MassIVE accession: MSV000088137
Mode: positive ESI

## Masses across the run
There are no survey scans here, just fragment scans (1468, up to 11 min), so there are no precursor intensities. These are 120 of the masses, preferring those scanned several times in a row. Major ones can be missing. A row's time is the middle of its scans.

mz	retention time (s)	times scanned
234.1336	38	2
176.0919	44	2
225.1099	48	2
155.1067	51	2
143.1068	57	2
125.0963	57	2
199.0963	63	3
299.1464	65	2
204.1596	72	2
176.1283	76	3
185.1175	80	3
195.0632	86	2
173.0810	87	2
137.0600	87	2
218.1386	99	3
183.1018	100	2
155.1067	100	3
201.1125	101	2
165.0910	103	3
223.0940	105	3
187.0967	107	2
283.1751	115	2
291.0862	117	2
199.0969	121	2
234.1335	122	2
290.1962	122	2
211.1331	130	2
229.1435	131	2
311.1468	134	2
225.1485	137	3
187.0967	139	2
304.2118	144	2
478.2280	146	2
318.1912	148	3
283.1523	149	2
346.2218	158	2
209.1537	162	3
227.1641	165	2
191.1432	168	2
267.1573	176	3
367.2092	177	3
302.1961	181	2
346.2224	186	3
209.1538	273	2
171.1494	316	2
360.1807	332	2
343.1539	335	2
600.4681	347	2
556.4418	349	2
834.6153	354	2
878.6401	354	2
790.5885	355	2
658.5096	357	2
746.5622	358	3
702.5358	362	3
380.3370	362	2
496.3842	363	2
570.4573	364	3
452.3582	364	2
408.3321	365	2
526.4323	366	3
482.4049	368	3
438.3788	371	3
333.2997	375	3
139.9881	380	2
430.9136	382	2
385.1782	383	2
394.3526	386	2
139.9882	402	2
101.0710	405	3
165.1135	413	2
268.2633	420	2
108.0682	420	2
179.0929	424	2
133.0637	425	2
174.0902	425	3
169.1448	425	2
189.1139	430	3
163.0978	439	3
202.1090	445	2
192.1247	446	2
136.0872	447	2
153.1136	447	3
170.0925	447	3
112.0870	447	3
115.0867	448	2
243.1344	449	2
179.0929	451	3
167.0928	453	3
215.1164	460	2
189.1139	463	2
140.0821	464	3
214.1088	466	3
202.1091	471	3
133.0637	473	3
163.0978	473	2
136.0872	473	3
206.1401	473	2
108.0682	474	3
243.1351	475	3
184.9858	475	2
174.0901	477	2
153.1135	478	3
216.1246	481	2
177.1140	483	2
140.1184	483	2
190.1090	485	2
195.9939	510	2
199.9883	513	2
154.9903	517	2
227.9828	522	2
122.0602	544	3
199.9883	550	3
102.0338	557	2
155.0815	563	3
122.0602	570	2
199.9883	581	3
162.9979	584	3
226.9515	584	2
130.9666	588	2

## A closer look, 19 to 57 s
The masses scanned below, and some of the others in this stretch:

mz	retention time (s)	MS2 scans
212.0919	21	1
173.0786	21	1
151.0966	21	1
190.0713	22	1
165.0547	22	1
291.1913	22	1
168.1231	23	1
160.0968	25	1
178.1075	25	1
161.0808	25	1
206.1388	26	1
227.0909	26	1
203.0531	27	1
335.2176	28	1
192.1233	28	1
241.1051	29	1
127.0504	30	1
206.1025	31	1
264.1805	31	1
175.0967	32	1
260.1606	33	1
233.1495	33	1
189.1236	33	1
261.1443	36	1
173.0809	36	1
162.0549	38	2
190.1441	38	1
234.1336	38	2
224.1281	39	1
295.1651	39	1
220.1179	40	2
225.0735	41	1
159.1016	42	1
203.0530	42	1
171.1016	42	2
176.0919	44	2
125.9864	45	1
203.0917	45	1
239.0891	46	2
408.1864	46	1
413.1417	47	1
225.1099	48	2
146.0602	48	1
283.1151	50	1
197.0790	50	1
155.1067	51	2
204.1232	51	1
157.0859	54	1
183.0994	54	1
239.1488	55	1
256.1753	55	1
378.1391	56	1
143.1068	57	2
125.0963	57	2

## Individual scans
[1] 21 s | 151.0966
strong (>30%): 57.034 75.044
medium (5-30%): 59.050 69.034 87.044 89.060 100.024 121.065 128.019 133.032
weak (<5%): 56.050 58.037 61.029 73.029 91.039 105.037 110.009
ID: Composition C6H15O4+; not identified further. Confidence 1.00.
Peaks: 57.034: C3H5O+; 59.050: C3H7O+ loss of C3H8O3; 61.029: C2H5O2+ loss of C4H10O2; 69.034: C4H5O+; 75.044: C3H7O2+ loss of C3H8O2; 87.044: C4H7O2+; 89.060: C4H9O2+ loss of C2H6O2

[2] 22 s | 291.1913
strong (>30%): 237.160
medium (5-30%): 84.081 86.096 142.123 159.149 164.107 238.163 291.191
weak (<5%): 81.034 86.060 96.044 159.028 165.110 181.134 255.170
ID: Best ion formula, uncertain: C13H27N2O5+. Confidence 0.51.
Peaks: 84.081: C5H10N+; 86.096: C5H12N+; 142.123: C8H16NO+; 159.149: C8H19N2O+; 164.107: C10H14NO+; 237.160: C13H21N2O2+ loss of 3 H2O; 291.191: precursor
Candidates for C13H26N2O5 [M+H]+, with the chance of each: CCC(=O)NCCCCCNCC(=O)C(O)C(O)CO (in silico) (0.13); none of these (0.87)

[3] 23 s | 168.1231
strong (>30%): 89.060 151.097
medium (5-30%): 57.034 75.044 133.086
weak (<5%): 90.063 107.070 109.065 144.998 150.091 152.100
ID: [M+NH4]+ of C6H14O4; best candidate, uncertain: Triethylene glycol, OCCOCCOCCO. Confidence 0.69.
Peaks: 57.034: C3H5O+; 75.044: C3H7O2+; 89.060: C4H9O2+; 107.070: C4H11O3+ loss of C2H7NO; 133.086: C6H13O3+ loss of H2O + NH3; 151.097: C6H15O4+ loss of NH3
Candidates for C6H14O4 [M+NH4]+, with the chance of each: Triethylene glycol, OCCOCCOCCO (0.69); none of these (0.31)

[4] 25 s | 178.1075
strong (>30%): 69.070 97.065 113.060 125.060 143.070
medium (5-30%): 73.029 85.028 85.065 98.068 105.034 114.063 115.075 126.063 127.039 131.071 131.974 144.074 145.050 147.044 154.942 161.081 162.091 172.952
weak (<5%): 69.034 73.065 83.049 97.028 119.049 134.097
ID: Composition C7H16NO4+; not identified further. Confidence 1.00.
Peaks: 69.034: C4H5O+; 69.070: C5H9+; 73.029: C3H5O2+; 73.065: C4H9O+; 83.049: C5H7O+; 85.028: C4H5O2+; 85.065: C5H9O+ loss of C2H7NO3; 97.028: C5H5O2+; 97.065: C6H9O+; 113.060: C6H9O2+; 115.075: C6H11O2+ loss of CH5NO2; 125.060: C7H9O2+ loss of 2 H2O + NH3; 131.071: C6H11O3+ loss of CH5NO; 143.070: C7H11O3+ loss of H2O + NH3; 161.081: C7H13O4+ loss of NH3

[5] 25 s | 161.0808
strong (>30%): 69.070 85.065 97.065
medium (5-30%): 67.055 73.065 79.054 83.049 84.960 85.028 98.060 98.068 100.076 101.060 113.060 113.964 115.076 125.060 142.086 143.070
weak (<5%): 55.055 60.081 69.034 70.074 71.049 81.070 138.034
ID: C7H13O4+; most likely C7H12O4 as [M+H]+. No structure assigned. Confidence 0.97.
Peaks: 67.055: C5H7+ loss of C2H6O4; 69.070: C5H9+ loss of C2H4O4; 73.065: C4H9O+ loss of C3H4O3; 79.054: C6H7+; 83.049: C5H7O+ loss of C2H6O3; 85.028: C4H5O2+ loss of C3H8O2; 85.065: C5H9O+ loss of C2H4O3; 97.065: C6H9O+ loss of CH2O2 + H2O; 101.060: C5H9O2+ loss of C2H4O2; 113.060: C6H9O2+ loss of CH4O2; 115.076: C6H11O2+ loss of CH2O2; 125.060: C7H9O2+ loss of 2 H2O; 143.070: C7H11O3+ loss of H2O

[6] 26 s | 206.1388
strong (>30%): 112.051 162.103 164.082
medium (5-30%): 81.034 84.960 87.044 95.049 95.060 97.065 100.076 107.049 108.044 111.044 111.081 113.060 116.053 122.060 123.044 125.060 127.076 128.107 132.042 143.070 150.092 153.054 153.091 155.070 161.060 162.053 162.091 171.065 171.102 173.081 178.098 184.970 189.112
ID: Best ion formula, uncertain: C9H20NO4+.

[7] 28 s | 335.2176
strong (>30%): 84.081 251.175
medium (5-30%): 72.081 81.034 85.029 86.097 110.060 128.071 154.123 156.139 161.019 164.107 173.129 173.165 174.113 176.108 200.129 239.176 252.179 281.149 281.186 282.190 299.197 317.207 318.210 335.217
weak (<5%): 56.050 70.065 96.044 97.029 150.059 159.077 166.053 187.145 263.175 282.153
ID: C15H31N2O6+; most likely C15H30N2O6 as [M+H]+. No structure assigned. Confidence 0.96.
Peaks: 72.081: C4H10N+; 81.034: C5H5O+; 84.081: C5H10N+; 85.029: C4H5O2+; 86.097: C5H12N+; 96.044: C5H6NO+; 97.029: C5H5O2+; 110.060: C6H8NO+; 128.071: C6H10NO2+; 154.123: C9H16NO+; 156.139: C9H18NO+; 159.077: C6H11N2O3+; 161.019: C4H5N2O5+; 164.107: C10H14NO+; 173.129: C8H17N2O2+; 173.165: C9H21N2O+; 174.113: C8H16NO3+; 176.108: C11H14NO+; 200.129: C10H18NO3+; 239.176: C13H23N2O2+; 251.175: C14H23N2O2+; 281.186: C15H25N2O3+ loss of 3 H2O; 299.197: C15H27N2O4+ loss of 2 H2O; 317.207: C15H29N2O5+ loss of H2O; 335.217: precursor
Candidates for C15H30N2O6 [M+H]+, with the chance of each: CCCC(=O)NCCCCCNCC(=O)C(O)C(O)C(O)CO (in silico) (0.11); none of these (0.89)

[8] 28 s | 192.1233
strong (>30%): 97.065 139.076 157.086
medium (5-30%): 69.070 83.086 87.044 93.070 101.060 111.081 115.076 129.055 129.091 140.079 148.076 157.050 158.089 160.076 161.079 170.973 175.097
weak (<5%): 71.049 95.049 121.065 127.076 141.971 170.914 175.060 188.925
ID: C8H18NO4+; most likely C8H14O4 as [M+NH4]+. No structure assigned. Confidence 0.96.
Peaks: 69.070: C5H9+; 83.086: C6H11+; 87.044: C4H7O2+; 93.070: C7H9+; 95.049: C6H7O+; 97.065: C6H9O+; 101.060: C5H9O2+ loss of C3H9NO2; 111.081: C7H11O+; 115.076: C6H11O2+ loss of C2H7NO2; 129.055: C6H9O3+; 129.091: C7H13O2+ loss of CH5NO2; 139.076: C8H11O2+ loss of 2 H2O + NH3; 157.086: C8H13O3+ loss of H2O + NH3; 175.097: C8H15O4+ loss of NH3

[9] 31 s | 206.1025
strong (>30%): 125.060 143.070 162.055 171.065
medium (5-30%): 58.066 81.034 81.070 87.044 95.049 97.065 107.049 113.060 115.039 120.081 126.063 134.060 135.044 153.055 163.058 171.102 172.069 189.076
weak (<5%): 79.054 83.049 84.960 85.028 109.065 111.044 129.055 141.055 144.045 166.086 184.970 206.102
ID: C8H16NO5+; most likely C8H12O5 as [M+NH4]+. No structure assigned. Confidence 0.97.
Peaks: 81.034: C5H5O+; 81.070: C6H9+; 85.028: C4H5O2+; 87.044: C4H7O2+; 95.049: C6H7O+; 97.065: C6H9O+; 107.049: C7H7O+; 113.060: C6H9O2+ loss of C2H7NO3; 115.039: C5H7O3+ loss of C3H9NO2; 125.060: C7H9O2+; 129.055: C6H9O3+ loss of C2H7NO2; 135.044: C8H7O2+; 143.070: C7H11O3+ loss of CH5NO2; 153.055: C8H9O3+ loss of 2 H2O + NH3; 171.065: C8H11O4+ loss of H2O + NH3; 189.076: C8H13O5+ loss of NH3; 206.102: precursor

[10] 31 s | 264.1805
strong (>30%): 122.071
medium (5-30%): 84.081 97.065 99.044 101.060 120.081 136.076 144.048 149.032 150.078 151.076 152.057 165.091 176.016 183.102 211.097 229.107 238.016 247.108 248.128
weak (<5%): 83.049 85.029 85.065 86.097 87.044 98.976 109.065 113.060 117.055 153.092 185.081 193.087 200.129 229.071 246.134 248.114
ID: Best ion formula, uncertain: C12H26NO5+. This ion alone may not settle the call.

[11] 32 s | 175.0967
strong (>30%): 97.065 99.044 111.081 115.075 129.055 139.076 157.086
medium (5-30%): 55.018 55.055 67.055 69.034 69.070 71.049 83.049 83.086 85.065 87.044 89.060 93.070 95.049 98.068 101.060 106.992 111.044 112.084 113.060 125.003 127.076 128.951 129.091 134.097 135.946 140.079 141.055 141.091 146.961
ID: Appears at about the same time as scan 8, and together they fit one molecule, C8H14O4, as [M+NH4]+ there and [M+H]+ here. That would make the ion C8H15O4+.
Peaks: 55.018: C3H3O+; 55.055: C4H7+; 67.055: C5H7+; 69.034: C4H5O+; 69.070: C5H9+; 71.049: C4H7O+; 83.049: C5H7O+ loss of C3H8O3; 83.086: C6H11+ loss of C2H4O4; 85.065: C5H9O+ loss of C3H6O3; 87.044: C4H7O2+ loss of C4H8O2; 89.060: C4H9O2+ loss of C4H6O2; 93.070: C7H9+; 95.049: C6H7O+; 97.065: C6H9O+ loss of C2H6O3; 99.044: C5H7O2+ loss of C3H8O2; 101.060: C5H9O2+ loss of C3H6O2; 111.044: C6H7O2+; 111.081: C7H11O+ loss of CH2O2 + H2O; 113.060: C6H9O2+ loss of C2H6O2; 115.075: C6H11O2+ loss of C2H4O2; 127.076: C7H11O2+ loss of CH4O2; 129.055: C6H9O3+ loss of C2H6O; 129.091: C7H13O2+ loss of CH2O2; 139.076: C8H11O2+ loss of 2 H2O; 141.055: C7H9O3+; 157.086: C8H13O3+ loss of H2O

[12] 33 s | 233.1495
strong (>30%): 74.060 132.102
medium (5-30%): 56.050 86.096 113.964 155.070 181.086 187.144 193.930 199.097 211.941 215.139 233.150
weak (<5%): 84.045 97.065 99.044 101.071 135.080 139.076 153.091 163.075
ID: C10H21N2O4+; most likely C10H20N2O4 as [M+H]+. No structure assigned. Confidence 0.97. Likely class: Carboxylic acids and derivatives.
Peaks: 56.050: C3H6N+; 74.060: C3H8NO+; 86.096: C5H12N+; 99.044: C5H7O2+; 101.071: C4H9N2O+; 132.102: C6H14NO2+; 153.091: C9H13O2+; 155.070: C8H11O3+; 187.144: C9H19N2O2+ loss of CH2O2; 215.139: C10H19N2O3+ loss of H2O; 233.150: precursor
Candidates for C10H20N2O4 [M+H]+, with the chance of each: Thr-Ile, CCC(C)C(NC(=O)C(N)C(C)O)C(=O)O (0.07); Threonylleucine, CC(C)CC(NC(=O)C(N)C(C)O)C(=O)O (0.06); none of these (0.87)

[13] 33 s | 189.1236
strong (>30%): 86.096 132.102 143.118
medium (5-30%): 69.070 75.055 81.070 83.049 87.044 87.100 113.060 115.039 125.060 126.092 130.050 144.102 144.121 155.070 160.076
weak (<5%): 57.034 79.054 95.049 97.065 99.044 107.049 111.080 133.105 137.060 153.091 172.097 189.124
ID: Level 3: related to the [M+H]+ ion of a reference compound, CCC(=O)NC(CC(C)C)C(=O)O, with +N -CH (+0.9952 Da). (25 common, 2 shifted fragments) That gives C8H16N2O3 ([M+H]+). The link is tentative.
Peaks: 81.070: C6H9+; 83.049: C5H7O+; 86.096: C5H12N+; 95.049: C6H7O+; 97.065: C6H9O+ loss of C2H8N2O2; 99.044: C5H7O2+ loss of C3H10N2O; 111.080: C7H11O+ loss of CH6N2O2; 115.039: C5H7O3+ loss of C3H10N2; 125.060: C7H9O2+; 126.092: C7H12NO+ loss of CH5NO2; 130.050: C5H8NO3+ loss of C3H9N; 132.102: C6H14NO2+ loss of C2H3NO; 143.118: C7H15N2O+ loss of CH2O2; 144.102: C7H14NO2+ loss of CH3NO; 189.124: precursor

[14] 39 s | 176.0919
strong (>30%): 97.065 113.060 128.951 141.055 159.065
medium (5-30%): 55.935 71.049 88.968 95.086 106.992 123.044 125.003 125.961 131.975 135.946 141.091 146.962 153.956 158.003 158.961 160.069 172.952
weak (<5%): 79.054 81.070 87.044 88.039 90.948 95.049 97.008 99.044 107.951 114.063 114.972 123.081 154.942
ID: C7H14NO4+; most likely C7H10O4 as [M+NH4]+. No structure assigned. Confidence 0.95.
Peaks: 71.049: C4H7O+; 79.054: C6H7+; 81.070: C6H9+ loss of CH5NO4; 97.065: C6H9O+ loss of CH5NO3; 113.060: C6H9O2+ loss of CH5NO2; 123.044: C7H7O2+ loss of 2 H2O + NH3; 141.055: C7H9O3+ loss of H2O + NH3; 159.065: C7H11O4+ loss of NH3

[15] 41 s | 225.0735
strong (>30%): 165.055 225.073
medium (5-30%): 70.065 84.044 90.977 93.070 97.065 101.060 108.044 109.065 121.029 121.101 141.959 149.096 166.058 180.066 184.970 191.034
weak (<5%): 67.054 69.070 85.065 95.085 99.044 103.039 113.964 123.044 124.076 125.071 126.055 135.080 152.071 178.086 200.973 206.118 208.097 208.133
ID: Composition C9H14NaO5+; not identified further. This ion alone may not settle the call. Confidence 0.97.
Peaks: 67.054: C5H7+; 69.070: C5H9+; 85.065: C5H9O+; 93.070: C7H9+; 95.085: C7H11+; 97.065: C6H9O+; 99.044: C5H7O2+; 101.060: C5H9O2+; 103.039: C4H7O3+; 109.065: C7H9O+; 121.029: C7H5O2+; 123.044: C7H7O2+; 165.055: C9H9O3+; 225.073: precursor

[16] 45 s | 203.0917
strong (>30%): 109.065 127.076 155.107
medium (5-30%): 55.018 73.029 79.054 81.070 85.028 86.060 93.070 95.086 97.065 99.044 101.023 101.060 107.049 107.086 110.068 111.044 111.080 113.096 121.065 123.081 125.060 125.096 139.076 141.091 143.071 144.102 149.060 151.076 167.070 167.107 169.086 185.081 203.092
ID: Composition C9H15O5+; not identified further. Confidence 0.95.
Peaks: 55.018: C3H3O+; 73.029: C3H5O2+; 79.054: C6H7+; 81.070: C6H9+; 85.028: C4H5O2+; 93.070: C7H9+; 95.086: C7H11+; 97.065: C6H9O+; 99.044: C5H7O2+; 101.023: C4H5O3+; 101.060: C5H9O2+; 107.049: C7H7O+; 107.086: C8H11+ loss of CH4O5; 109.065: C7H9O+ loss of C2H6O4; 111.044: C6H7O2+ loss of C3H8O3; 111.080: C7H11O+ loss of C2H4O4; 113.096: C7H13O+ loss of C2H2O4; 121.065: C8H9O+; 123.081: C8H11O+ loss of CH4O4; 125.060: C7H9O2+ loss of C2H6O3; 125.096: C8H13O+ loss of CH2O4; 127.076: C7H11O2+ loss of C2H4O3; 139.076: C8H11O2+ loss of CH2O2 + H2O; 141.091: C8H13O2+ loss of CH2O3; 143.071: C7H11O3+ loss of C2H4O2; 149.060: C9H9O2+ loss of 3 H2O; 167.070: C9H11O3+ loss of 2 H2O; 185.081: C9H13O4+ loss of H2O; 203.092: precursor

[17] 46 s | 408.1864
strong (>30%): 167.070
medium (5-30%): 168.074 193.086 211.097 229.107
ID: [M+NH4]+ of C17H26O10; a weak lead is COc1cc(CC(O)CO)cc(OC)c1OC1OC(CO)C(O)C(O)C1O or something close to it. Confidence 0.53.
Peaks: 167.070: C9H11O3+; 193.086: C11H13O3+; 211.097: C11H15O4+; 229.107: C11H17O5+

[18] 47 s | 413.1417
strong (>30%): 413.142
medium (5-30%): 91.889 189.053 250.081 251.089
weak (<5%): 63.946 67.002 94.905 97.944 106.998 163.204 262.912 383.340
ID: Comes out with scan 17, and the two masses fit one molecule, C17H26O10, as [M+NH4]+ there and [M+Na]+ here. So this ion is probably C17H26NaO10+.
Peaks: 106.998: C2H3O5+; 189.053: C9H10NaO3+; 250.081: C11H15NaO5+•; 251.089: C11H16NaO5+; 413.142: precursor
Candidates for C17H26O10 [M+Na]+, with the chance of each: COc1cc(CC(O)CO)cc(OC)c1OC1OC(CO)C(O)C(O)C1O (0.51); none of these (0.49)

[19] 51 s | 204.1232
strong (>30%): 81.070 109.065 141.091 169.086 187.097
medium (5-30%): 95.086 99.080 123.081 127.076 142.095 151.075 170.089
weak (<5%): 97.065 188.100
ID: Level 3: related to the [M+NH4]+ ion of gamma-Octanolactone, CCCCC1CCC(=O)O1, with +CO2 (+43.9898 Da). (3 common, 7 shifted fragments) Likely C9H14O4, observed as [M+NH4]+. The scaffold is a hypothesis.
Peaks: 81.070: C6H9+; 127.076: C7H11O2+ loss of C2H7NO2; 141.091: C8H13O2+ loss of CH5NO2; 151.075: C9H11O2+ loss of 2 H2O + NH3; 169.086: C9H13O3+ loss of H2O + NH3; 187.097: C9H15O4+ loss of NH3

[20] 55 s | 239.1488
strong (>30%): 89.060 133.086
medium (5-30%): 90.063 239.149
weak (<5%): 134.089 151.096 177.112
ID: Composition C10H23O6+; not identified further. May be an in-source fragment. Confidence 1.00.
Peaks: 89.060: C4H9O2+; 133.086: C6H13O3+; 239.149: precursor

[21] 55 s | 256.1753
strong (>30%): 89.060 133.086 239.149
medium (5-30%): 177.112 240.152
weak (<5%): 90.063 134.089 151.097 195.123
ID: C10H22O6, seen as [M+NH4]+; assigned to pentaethylene glycol, OCCOCCOCCOCCOCCO. Confidence 0.91. Likely class: Organooxygen compounds.
Peaks: 89.060: C4H9O2+ (*CCOCCO); 133.086: C6H13O3+ (*CCOCCOCCO); 151.097: C6H15O4+ (*OCCOCCOCCO); 177.112: C8H17O4+ (*CCOCCOCCOCCO); 239.149: C10H23O6+ loss of NH3
Candidates for C10H22O6 [M+NH4]+, with the chance of each: pentaethylene glycol, OCCOCCOCCOCCOCCO (0.91); none of these (0.09)

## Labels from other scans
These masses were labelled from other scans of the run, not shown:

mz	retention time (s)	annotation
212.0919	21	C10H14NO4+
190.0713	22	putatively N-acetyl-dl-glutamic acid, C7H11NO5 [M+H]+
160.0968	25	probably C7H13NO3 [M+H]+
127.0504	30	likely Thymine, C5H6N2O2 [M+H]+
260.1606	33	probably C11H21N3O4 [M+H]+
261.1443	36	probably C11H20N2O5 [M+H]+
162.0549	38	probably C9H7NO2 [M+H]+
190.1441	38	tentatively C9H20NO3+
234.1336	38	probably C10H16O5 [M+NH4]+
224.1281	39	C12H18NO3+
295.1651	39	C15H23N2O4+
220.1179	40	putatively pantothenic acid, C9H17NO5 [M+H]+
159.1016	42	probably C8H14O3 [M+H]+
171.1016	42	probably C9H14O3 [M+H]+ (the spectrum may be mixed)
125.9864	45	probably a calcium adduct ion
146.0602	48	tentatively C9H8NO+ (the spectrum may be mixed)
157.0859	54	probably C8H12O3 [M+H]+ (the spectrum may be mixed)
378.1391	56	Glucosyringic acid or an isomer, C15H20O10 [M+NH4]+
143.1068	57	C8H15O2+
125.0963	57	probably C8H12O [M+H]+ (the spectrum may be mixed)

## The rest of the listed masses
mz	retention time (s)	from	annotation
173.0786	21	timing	probably [M+Na]+ of the molecule that gives 168.1231 (tentatively Triethylene glycol), usually a lab contaminant
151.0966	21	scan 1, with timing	probably [M+H]+ of the molecule that gives 168.1231 (tentatively Triethylene glycol), usually a lab contaminant
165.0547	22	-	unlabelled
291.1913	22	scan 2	tentatively C13H27N2O5+
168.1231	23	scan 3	tentatively Triethylene glycol, C6H14O4 [M+NH4]+, usually a lab contaminant
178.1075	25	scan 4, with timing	probably [M+NH4]+ of the molecule that gives 161.0808 (C7H12O4)
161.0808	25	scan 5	probably C7H12O4 [M+H]+
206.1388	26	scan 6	tentatively C9H20NO4+
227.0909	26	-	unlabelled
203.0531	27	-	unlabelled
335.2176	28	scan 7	probably C15H30N2O6 [M+H]+
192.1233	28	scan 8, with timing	probably [M+NH4]+ of the molecule that gives 175.0967 (C8H14O4)
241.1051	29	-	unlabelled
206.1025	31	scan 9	probably C8H12O5 [M+NH4]+
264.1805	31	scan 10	tentatively C12H26NO5+
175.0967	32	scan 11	probably C8H14O4 [M+H]+
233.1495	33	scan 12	probably C10H20N2O4 [M+H]+
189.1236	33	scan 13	probably C8H16N2O3 [M+H]+
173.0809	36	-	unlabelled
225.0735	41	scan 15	probably C9H14NaO5+
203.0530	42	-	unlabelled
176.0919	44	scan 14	probably C7H10O4 [M+NH4]+
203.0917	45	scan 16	C9H15O5+
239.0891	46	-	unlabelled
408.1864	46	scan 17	tentatively COc1cc(CC(O)CO)cc(OC)c1OC1OC(CO)C(O)C(O)C1O or an isomer, C17H26O10 [M+NH4]+
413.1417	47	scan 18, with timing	probably [M+Na]+ of the molecule that gives 408.1864 (tentatively COc1cc(CC(O)CO)cc(OC)c1OC1OC(CO)C(O)C(O)C1O or an isomer)
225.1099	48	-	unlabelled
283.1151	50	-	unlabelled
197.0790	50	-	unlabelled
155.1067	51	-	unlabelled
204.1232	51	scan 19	probably C9H14O4 [M+NH4]+
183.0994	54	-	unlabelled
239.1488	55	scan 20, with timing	probably [M+H]+ of the molecule that gives 256.1753 (pentaethylene glycol), usually a lab contaminant
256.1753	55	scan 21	pentaethylene glycol, C10H22O6 [M+NH4]+, usually a lab contaminant

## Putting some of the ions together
- At 23 s, 3 masses probably come from one molecule, tentatively Triethylene glycol (C6H14O4), usually a lab contaminant: 168.1231 [M+NH4]+, 151.0966 [M+H]+ and 173.0786 [M+Na]+.
- At 25 s, 2 masses probably come from one molecule, C7H12O4: 161.0808 [M+H]+ and 178.1075 [M+NH4]+.
- At 32 s, 2 masses probably come from one molecule, C8H14O4: 175.0967 [M+H]+ and 192.1233 [M+NH4]+.
- At 46 s, 2 masses probably come from one molecule, tentatively COc1cc(CC(O)CO)cc(OC)c1OC1OC(CO)C(O)C(O)C1O or an isomer (C17H26O10): 408.1864 [M+NH4]+ and 413.1417 [M+Na]+.
- At 55 s, 2 masses probably come from one molecule, pentaethylene glycol (C10H22O6), usually a lab contaminant: 256.1753 [M+NH4]+ and 239.1488 [M+H]+.